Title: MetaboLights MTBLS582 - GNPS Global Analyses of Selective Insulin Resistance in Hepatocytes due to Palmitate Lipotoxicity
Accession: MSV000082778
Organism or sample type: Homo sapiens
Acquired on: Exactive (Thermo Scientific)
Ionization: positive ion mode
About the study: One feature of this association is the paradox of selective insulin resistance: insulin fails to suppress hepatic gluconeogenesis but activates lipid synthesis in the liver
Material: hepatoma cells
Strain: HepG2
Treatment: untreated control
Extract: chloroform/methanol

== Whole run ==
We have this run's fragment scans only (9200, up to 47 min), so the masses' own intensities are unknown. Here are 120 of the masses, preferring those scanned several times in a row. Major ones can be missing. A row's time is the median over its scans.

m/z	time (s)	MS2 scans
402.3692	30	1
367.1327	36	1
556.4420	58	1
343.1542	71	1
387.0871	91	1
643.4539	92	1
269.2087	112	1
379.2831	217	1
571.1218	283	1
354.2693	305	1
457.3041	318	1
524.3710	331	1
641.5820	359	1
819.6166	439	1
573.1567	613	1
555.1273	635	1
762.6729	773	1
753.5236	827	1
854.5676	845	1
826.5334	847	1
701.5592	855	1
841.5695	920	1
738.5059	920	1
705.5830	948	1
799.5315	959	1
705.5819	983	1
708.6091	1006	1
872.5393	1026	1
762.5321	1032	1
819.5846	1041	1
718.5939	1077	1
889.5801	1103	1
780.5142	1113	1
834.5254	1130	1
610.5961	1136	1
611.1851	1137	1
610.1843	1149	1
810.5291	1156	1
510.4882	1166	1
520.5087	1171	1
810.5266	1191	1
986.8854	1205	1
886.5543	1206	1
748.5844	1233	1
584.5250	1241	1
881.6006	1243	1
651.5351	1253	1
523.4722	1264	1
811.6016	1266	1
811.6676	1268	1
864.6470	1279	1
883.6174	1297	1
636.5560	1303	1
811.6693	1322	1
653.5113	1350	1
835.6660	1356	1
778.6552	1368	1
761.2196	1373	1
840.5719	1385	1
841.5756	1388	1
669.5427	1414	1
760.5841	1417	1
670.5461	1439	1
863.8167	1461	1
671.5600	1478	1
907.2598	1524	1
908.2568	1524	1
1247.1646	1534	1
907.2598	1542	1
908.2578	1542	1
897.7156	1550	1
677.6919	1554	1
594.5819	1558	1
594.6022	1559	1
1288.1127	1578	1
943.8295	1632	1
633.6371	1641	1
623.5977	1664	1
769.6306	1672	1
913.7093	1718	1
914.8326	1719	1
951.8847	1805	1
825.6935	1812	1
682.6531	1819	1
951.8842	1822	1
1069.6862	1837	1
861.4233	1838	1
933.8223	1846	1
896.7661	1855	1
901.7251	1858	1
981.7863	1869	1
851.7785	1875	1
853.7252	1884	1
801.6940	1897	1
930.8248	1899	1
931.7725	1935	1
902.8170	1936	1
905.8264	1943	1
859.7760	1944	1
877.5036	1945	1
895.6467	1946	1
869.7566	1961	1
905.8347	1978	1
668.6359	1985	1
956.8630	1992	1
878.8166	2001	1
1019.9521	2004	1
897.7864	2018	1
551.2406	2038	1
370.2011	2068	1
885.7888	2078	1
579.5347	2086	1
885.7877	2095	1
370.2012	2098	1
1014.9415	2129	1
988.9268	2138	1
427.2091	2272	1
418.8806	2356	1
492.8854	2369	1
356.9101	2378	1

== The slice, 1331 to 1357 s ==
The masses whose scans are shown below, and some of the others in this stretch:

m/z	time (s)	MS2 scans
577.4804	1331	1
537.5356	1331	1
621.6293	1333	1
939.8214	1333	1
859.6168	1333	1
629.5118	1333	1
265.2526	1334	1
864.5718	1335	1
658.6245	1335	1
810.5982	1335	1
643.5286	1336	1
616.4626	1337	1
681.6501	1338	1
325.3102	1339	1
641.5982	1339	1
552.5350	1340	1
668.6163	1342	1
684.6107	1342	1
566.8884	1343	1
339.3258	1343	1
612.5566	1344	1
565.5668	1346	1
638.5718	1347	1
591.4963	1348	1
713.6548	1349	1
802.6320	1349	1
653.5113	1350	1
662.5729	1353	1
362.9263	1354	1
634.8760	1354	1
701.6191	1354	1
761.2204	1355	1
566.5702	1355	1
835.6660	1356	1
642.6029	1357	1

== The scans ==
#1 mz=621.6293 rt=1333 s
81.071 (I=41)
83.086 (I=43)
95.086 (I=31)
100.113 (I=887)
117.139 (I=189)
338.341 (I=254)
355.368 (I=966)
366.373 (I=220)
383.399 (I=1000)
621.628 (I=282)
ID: Likely formula C40H80N2O2 ([M+H]+, ion C40H81N2O2+).

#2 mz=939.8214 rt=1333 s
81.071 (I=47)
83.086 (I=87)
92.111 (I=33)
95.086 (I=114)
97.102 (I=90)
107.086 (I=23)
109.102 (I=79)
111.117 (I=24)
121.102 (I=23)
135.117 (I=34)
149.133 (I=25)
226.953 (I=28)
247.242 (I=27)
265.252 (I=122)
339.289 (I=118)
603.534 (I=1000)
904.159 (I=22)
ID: Small ions: 109.102 C8H13+, 97.102 C7H13+, 95.086 C7H11+, 83.086 C6H11+. Formula: undetermined. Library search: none.

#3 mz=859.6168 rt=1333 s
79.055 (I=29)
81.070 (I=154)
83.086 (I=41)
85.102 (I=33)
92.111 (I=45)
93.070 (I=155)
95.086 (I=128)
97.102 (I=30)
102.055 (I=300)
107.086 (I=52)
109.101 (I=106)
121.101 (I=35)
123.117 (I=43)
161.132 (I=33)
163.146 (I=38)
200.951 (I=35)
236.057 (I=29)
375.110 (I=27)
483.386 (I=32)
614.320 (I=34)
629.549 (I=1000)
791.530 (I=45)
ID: Tentatively the lipid PS 40:3 (C46H84NO10P, [M+NH4]+).
Annotated peaks: 81.070 C6H9+ | 83.086 C6H11+ | 93.070 C7H9+ | 95.086 C7H11+ | 102.055 C4H8NO2+ | 107.086 C8H11+ | 109.101 C8H13+ | 123.117 C9H15+ | 629.549 C36H73N2O6+

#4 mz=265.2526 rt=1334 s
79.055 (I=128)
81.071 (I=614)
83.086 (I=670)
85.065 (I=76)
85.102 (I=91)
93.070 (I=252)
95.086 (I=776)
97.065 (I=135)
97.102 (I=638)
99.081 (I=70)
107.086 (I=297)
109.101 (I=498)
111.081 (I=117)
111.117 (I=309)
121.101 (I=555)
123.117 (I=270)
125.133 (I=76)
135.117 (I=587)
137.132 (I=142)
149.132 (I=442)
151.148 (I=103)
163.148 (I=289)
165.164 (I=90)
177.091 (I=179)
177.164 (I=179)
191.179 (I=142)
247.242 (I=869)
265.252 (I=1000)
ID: Ion formula C18H33O+; adduct and structure open. Likely class: Fatty Acyls.
Annotated peaks: 79.055 C6H7+ | 81.071 C6H9+ | 83.086 C6H11+ | 85.065 C5H9O+ | 85.102 C6H13+ | 93.070 C7H9+ | 95.086 C7H11+ | 97.065 C6H9O+ | 97.102 C7H13+ | 99.081 C6H11O+ | 107.086 C8H11+ | 109.101 C8H13+ | 111.081 C7H11O+ | 111.117 C8H15+ | 121.101 C9H13+ | 123.117 C9H15+ | 125.133 C9H17+ | 135.117 C10H15+ | 137.132 C10H17+ | 149.132 C11H17+ | 151.148 C11H19+ | 163.148 C12H19+ | 165.164 C12H21+ | 177.164 C13H21+ loss of C5H12O | 191.179 C14H23+ loss of C4H10O | 265.252 precursor

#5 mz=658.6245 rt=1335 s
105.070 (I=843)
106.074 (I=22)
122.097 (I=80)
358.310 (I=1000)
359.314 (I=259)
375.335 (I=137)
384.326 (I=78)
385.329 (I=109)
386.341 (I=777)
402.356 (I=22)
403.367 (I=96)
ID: Tentative composition C42H80N3O2+. Another ion of the same compound would help confirm this.

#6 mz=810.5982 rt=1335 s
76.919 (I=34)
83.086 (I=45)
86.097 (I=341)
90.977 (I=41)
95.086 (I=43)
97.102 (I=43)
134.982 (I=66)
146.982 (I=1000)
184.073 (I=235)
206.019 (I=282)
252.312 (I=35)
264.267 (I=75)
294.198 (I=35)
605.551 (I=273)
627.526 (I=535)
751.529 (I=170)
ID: Precursor loses C3H9N to 751.529. Small ions: 86.097 C5H12N+. Formula: undetermined. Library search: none.

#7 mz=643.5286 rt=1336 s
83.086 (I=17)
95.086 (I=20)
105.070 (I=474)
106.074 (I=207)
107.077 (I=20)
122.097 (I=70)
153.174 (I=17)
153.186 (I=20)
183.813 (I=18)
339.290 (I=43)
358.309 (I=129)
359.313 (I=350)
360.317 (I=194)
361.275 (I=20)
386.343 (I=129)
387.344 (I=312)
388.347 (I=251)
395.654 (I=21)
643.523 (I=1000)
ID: Small ions: 122.097 C8H12N+, 105.070 C8H9+. Formula: undetermined. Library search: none.

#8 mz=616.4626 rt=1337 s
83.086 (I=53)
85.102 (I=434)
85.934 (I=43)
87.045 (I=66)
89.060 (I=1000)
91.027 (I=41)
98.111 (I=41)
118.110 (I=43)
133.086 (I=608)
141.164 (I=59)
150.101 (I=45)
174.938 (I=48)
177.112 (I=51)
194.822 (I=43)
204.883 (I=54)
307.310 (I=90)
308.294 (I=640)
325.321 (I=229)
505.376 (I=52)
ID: Tentatively CCCCCCCCCCOCCOCCOCCOCCOCCOCCOCCOCCOCCOCCO or a related isomer (C30H62O11, [M+NH4]+). Likely class: Organooxygen compounds.
Annotated peaks: 83.086 C6H11+ | 85.102 C6H13+ | 87.045 C4H7O2+ | 89.060 C4H9O2+ | 133.086 C6H13O3+ | 141.164 C10H21+ | 177.112 C8H17O4+ | 505.376 C27H53O8+
Candidates for C30H62O11 [M+NH4]+, with the chance of each: CCCCCCCCCCOCCOCCOCCOCCOCCOCCOCCOCCOCCOCCO, p=0.35 | other, p=0.65

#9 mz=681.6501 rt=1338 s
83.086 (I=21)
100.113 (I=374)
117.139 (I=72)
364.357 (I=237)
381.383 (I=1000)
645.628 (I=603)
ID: Small ions: 117.139 C6H17N2+, 100.113 C6H14N+. Formula: undetermined. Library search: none.

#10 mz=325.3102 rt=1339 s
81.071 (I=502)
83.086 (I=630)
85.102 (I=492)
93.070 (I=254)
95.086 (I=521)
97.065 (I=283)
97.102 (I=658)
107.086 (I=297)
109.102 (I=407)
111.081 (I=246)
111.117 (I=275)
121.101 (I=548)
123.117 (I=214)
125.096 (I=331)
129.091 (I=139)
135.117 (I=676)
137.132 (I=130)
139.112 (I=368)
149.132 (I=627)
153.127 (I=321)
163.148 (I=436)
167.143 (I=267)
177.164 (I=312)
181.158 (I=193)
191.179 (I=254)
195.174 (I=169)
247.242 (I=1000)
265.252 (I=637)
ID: Ion formula C21H41O2+; adduct and structure open. Likely class: Fatty Acyls.
Annotated peaks: 81.071 C6H9+ | 83.086 C6H11+ | 85.102 C6H13+ | 93.070 C7H9+ | 95.086 C7H11+ | 97.065 C6H9O+ | 97.102 C7H13+ | 107.086 C8H11+ | 109.102 C8H13+ | 111.081 C7H11O+ | 111.117 C8H15+ | 121.101 C9H13+ | 123.117 C9H15+ | 125.096 C8H13O+ | 129.091 C7H13O2+ | 135.117 C10H15+ | 137.132 C10H17+ | 139.112 C9H15O+ | 149.132 C11H17+ | 153.127 C10H17O+ | 163.148 C12H19+ | 167.143 C11H19O+ | 177.164 C13H21+ | 195.174 C13H23O+

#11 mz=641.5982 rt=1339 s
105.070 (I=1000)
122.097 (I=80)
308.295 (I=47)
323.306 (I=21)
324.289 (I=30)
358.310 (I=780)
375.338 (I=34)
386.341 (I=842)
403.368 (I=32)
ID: Likely formula C42H76N2O2 ([M+H]+, ion C42H77N2O2+).

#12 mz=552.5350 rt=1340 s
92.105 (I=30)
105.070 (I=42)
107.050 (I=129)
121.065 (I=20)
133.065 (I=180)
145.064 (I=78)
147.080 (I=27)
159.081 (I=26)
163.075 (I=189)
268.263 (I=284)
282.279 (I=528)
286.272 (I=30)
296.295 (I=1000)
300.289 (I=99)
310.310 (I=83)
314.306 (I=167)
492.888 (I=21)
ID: Likely formula C35H69NO3 ([M+H]+, ion C35H70NO3+).

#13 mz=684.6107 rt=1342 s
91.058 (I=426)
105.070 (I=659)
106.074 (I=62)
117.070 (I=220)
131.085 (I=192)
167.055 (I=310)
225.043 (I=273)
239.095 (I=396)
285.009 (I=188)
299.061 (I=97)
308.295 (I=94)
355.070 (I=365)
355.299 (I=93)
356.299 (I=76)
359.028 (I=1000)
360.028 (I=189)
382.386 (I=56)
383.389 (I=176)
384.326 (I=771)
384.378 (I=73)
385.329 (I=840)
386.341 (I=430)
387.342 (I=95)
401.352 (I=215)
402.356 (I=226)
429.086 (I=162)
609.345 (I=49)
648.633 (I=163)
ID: Small ions: 117.070 C9H9+, 105.070 C8H9+. Formula: undetermined. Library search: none.

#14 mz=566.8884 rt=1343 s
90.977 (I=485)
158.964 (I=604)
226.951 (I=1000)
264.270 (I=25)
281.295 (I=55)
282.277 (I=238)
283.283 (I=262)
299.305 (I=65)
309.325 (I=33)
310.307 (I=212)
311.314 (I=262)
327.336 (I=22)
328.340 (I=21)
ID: Reads as salt cluster ion.

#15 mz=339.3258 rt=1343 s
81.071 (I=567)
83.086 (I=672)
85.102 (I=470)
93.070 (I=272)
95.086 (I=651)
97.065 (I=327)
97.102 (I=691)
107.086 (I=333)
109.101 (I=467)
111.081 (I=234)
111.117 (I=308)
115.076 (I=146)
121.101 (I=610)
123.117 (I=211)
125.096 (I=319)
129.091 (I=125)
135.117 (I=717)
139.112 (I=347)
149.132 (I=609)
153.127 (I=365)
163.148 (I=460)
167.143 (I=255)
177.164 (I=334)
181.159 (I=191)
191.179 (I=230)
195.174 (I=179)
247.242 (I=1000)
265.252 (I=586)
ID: Ion formula C22H43O2+; adduct and structure open.
Annotated peaks: 81.071 C6H9+ | 83.086 C6H11+ | 85.102 C6H13+ | 93.070 C7H9+ | 95.086 C7H11+ | 97.065 C6H9O+ | 97.102 C7H13+ | 107.086 C8H11+ | 109.101 C8H13+ | 111.081 C7H11O+ | 111.117 C8H15+ | 115.076 C6H11O2+ | 121.101 C9H13+ | 123.117 C9H15+ | 125.096 C8H13O+ | 129.091 C7H13O2+ | 135.117 C10H15+ | 139.112 C9H15O+ | 149.132 C11H17+ | 153.127 C10H17O+ | 163.148 C12H19+ | 167.143 C11H19O+ | 177.164 C13H21+ | 181.159 C12H21O+

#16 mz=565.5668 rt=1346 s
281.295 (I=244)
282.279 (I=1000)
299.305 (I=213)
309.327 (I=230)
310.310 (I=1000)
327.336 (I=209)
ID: Ion formula C36H73N2O2+; adduct and structure open.

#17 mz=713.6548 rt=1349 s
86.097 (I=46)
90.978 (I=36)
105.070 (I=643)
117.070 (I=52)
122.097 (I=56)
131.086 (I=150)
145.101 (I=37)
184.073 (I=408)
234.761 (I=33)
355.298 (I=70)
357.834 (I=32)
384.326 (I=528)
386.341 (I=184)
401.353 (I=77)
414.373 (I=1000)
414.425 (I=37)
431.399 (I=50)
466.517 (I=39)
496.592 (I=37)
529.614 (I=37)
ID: Small ions: 131.086 C10H11+, 122.097 C8H12N+, 117.070 C9H9+, 105.070 C8H9+. Formula: undetermined. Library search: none.

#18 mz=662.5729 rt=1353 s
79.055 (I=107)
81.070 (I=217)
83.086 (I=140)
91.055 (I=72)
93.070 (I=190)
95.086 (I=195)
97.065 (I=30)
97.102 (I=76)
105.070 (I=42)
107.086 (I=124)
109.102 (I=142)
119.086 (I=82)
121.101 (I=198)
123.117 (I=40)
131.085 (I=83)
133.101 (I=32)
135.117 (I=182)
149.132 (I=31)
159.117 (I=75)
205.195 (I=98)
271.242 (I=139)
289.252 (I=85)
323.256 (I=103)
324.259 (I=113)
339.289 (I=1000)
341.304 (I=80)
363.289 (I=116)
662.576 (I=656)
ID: Ion formula C41H76NO5+; adduct and structure open. Likely class: Glycerolipids.
Annotated peaks: 79.055 C6H7+ | 81.070 C6H9+ | 83.086 C6H11+ | 91.055 C7H7+ | 93.070 C7H9+ | 95.086 C7H11+ | 97.102 C7H13+ | 105.070 C8H9+ | 107.086 C8H11+ | 109.102 C8H13+ | 119.086 C9H11+ | 121.101 C9H13+ | 131.085 C10H11+ | 135.117 C10H15+ | 159.117 C12H15+ | 205.195 C15H25+ | 662.576 precursor

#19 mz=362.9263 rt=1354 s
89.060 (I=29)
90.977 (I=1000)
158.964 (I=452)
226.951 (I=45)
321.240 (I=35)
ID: Reads as salt cluster ion.

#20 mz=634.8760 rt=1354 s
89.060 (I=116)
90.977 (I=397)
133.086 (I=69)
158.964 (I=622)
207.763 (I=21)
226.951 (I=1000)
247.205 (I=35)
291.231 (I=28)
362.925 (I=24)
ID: Reads as salt cluster ion.

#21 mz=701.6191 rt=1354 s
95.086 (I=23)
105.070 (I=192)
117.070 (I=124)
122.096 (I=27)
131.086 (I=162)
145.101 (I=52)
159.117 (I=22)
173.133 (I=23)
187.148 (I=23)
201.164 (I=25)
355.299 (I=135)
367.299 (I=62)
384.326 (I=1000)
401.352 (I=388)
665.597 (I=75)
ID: Tentative composition C44H81N2O4+.
Annotated peaks: 105.070 C8H9+ | 117.070 C9H9+ | 131.086 C10H11+ | 145.101 C11H13+
Candidates for C44H80N2O4 [M+H]+, with the chance of each: CCCCCCC(O)CCCCCCCCCCC(=O)NCc1cccc(CNC(=O)CCCCCCCCCCC(O)CCCCCC)c1, p=0.42 | other, p=0.58

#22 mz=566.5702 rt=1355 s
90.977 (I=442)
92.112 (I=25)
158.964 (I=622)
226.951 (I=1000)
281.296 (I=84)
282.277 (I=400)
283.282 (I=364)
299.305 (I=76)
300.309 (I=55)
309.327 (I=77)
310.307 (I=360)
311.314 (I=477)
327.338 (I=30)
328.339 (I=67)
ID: Ion formula C36H73N2O2+; adduct and structure open. What was isolated is the M+1 isotope of that ion.

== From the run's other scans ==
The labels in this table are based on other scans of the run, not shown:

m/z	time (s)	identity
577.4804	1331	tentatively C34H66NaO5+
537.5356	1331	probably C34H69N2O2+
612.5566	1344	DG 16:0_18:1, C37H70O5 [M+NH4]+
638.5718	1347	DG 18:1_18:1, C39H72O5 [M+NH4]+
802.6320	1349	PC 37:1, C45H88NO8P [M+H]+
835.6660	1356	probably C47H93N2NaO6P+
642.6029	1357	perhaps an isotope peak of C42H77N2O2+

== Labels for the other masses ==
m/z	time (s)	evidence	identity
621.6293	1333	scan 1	probably C40H80N2O2 [M+H]+
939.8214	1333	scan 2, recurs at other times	unlabelled (perhaps background, or a peak's tail)
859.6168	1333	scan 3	tentatively PS 40:3, C46H84NO10P [M+NH4]+
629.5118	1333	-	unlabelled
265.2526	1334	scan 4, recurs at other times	C18H33O+ (perhaps background, or a peak's tail)
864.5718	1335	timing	probably [M+Na]+ of the molecule that gives 859.6168 (tentatively PS 40:3)
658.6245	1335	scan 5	tentatively C42H80N3O2+
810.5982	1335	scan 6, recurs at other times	unlabelled (perhaps background, or a peak's tail)
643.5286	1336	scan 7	unlabelled
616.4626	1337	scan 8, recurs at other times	tentatively CCCCCCCCCCOCCOCCOCCOCCOCCOCCOCCOCCOCCOCCO or an isomer, C30H62O11 [M+NH4]+, usually a lab contaminant (perhaps background, or a peak's tail)
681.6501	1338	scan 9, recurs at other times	unlabelled (perhaps background, or a peak's tail)
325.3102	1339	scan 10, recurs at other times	C21H41O2+ (perhaps background, or a peak's tail)
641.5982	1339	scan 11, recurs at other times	probably C42H76N2O2 [M+H]+ (perhaps background, or a peak's tail)
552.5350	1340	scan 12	probably C35H69NO3 [M+H]+
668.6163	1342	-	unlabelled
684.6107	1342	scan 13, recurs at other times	unlabelled (perhaps background, or a peak's tail)
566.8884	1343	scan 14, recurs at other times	probably a salt cluster ion (perhaps background, or a peak's tail)
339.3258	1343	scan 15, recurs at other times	C22H43O2+ (perhaps background, or a peak's tail)
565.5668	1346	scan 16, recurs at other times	probably C36H73N2O2+ (perhaps background, or a peak's tail)
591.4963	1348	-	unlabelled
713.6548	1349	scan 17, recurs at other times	unlabelled (perhaps background, or a peak's tail)
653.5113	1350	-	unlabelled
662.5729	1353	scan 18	C41H76NO5+
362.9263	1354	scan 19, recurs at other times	probably a salt cluster ion (perhaps background, or a peak's tail)
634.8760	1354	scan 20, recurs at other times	probably a salt cluster ion (perhaps background, or a peak's tail)
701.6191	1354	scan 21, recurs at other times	tentatively C44H81N2O4+ (perhaps background, or a peak's tail)
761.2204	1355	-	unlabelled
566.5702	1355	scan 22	perhaps an isotope peak of C36H73N2O2+

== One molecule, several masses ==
- At 1333 s, 2 masses probably come from one molecule, tentatively PS 40:3 (C46H84NO10P): 859.6168 [M+NH4]+ and 864.5718 [M+Na]+.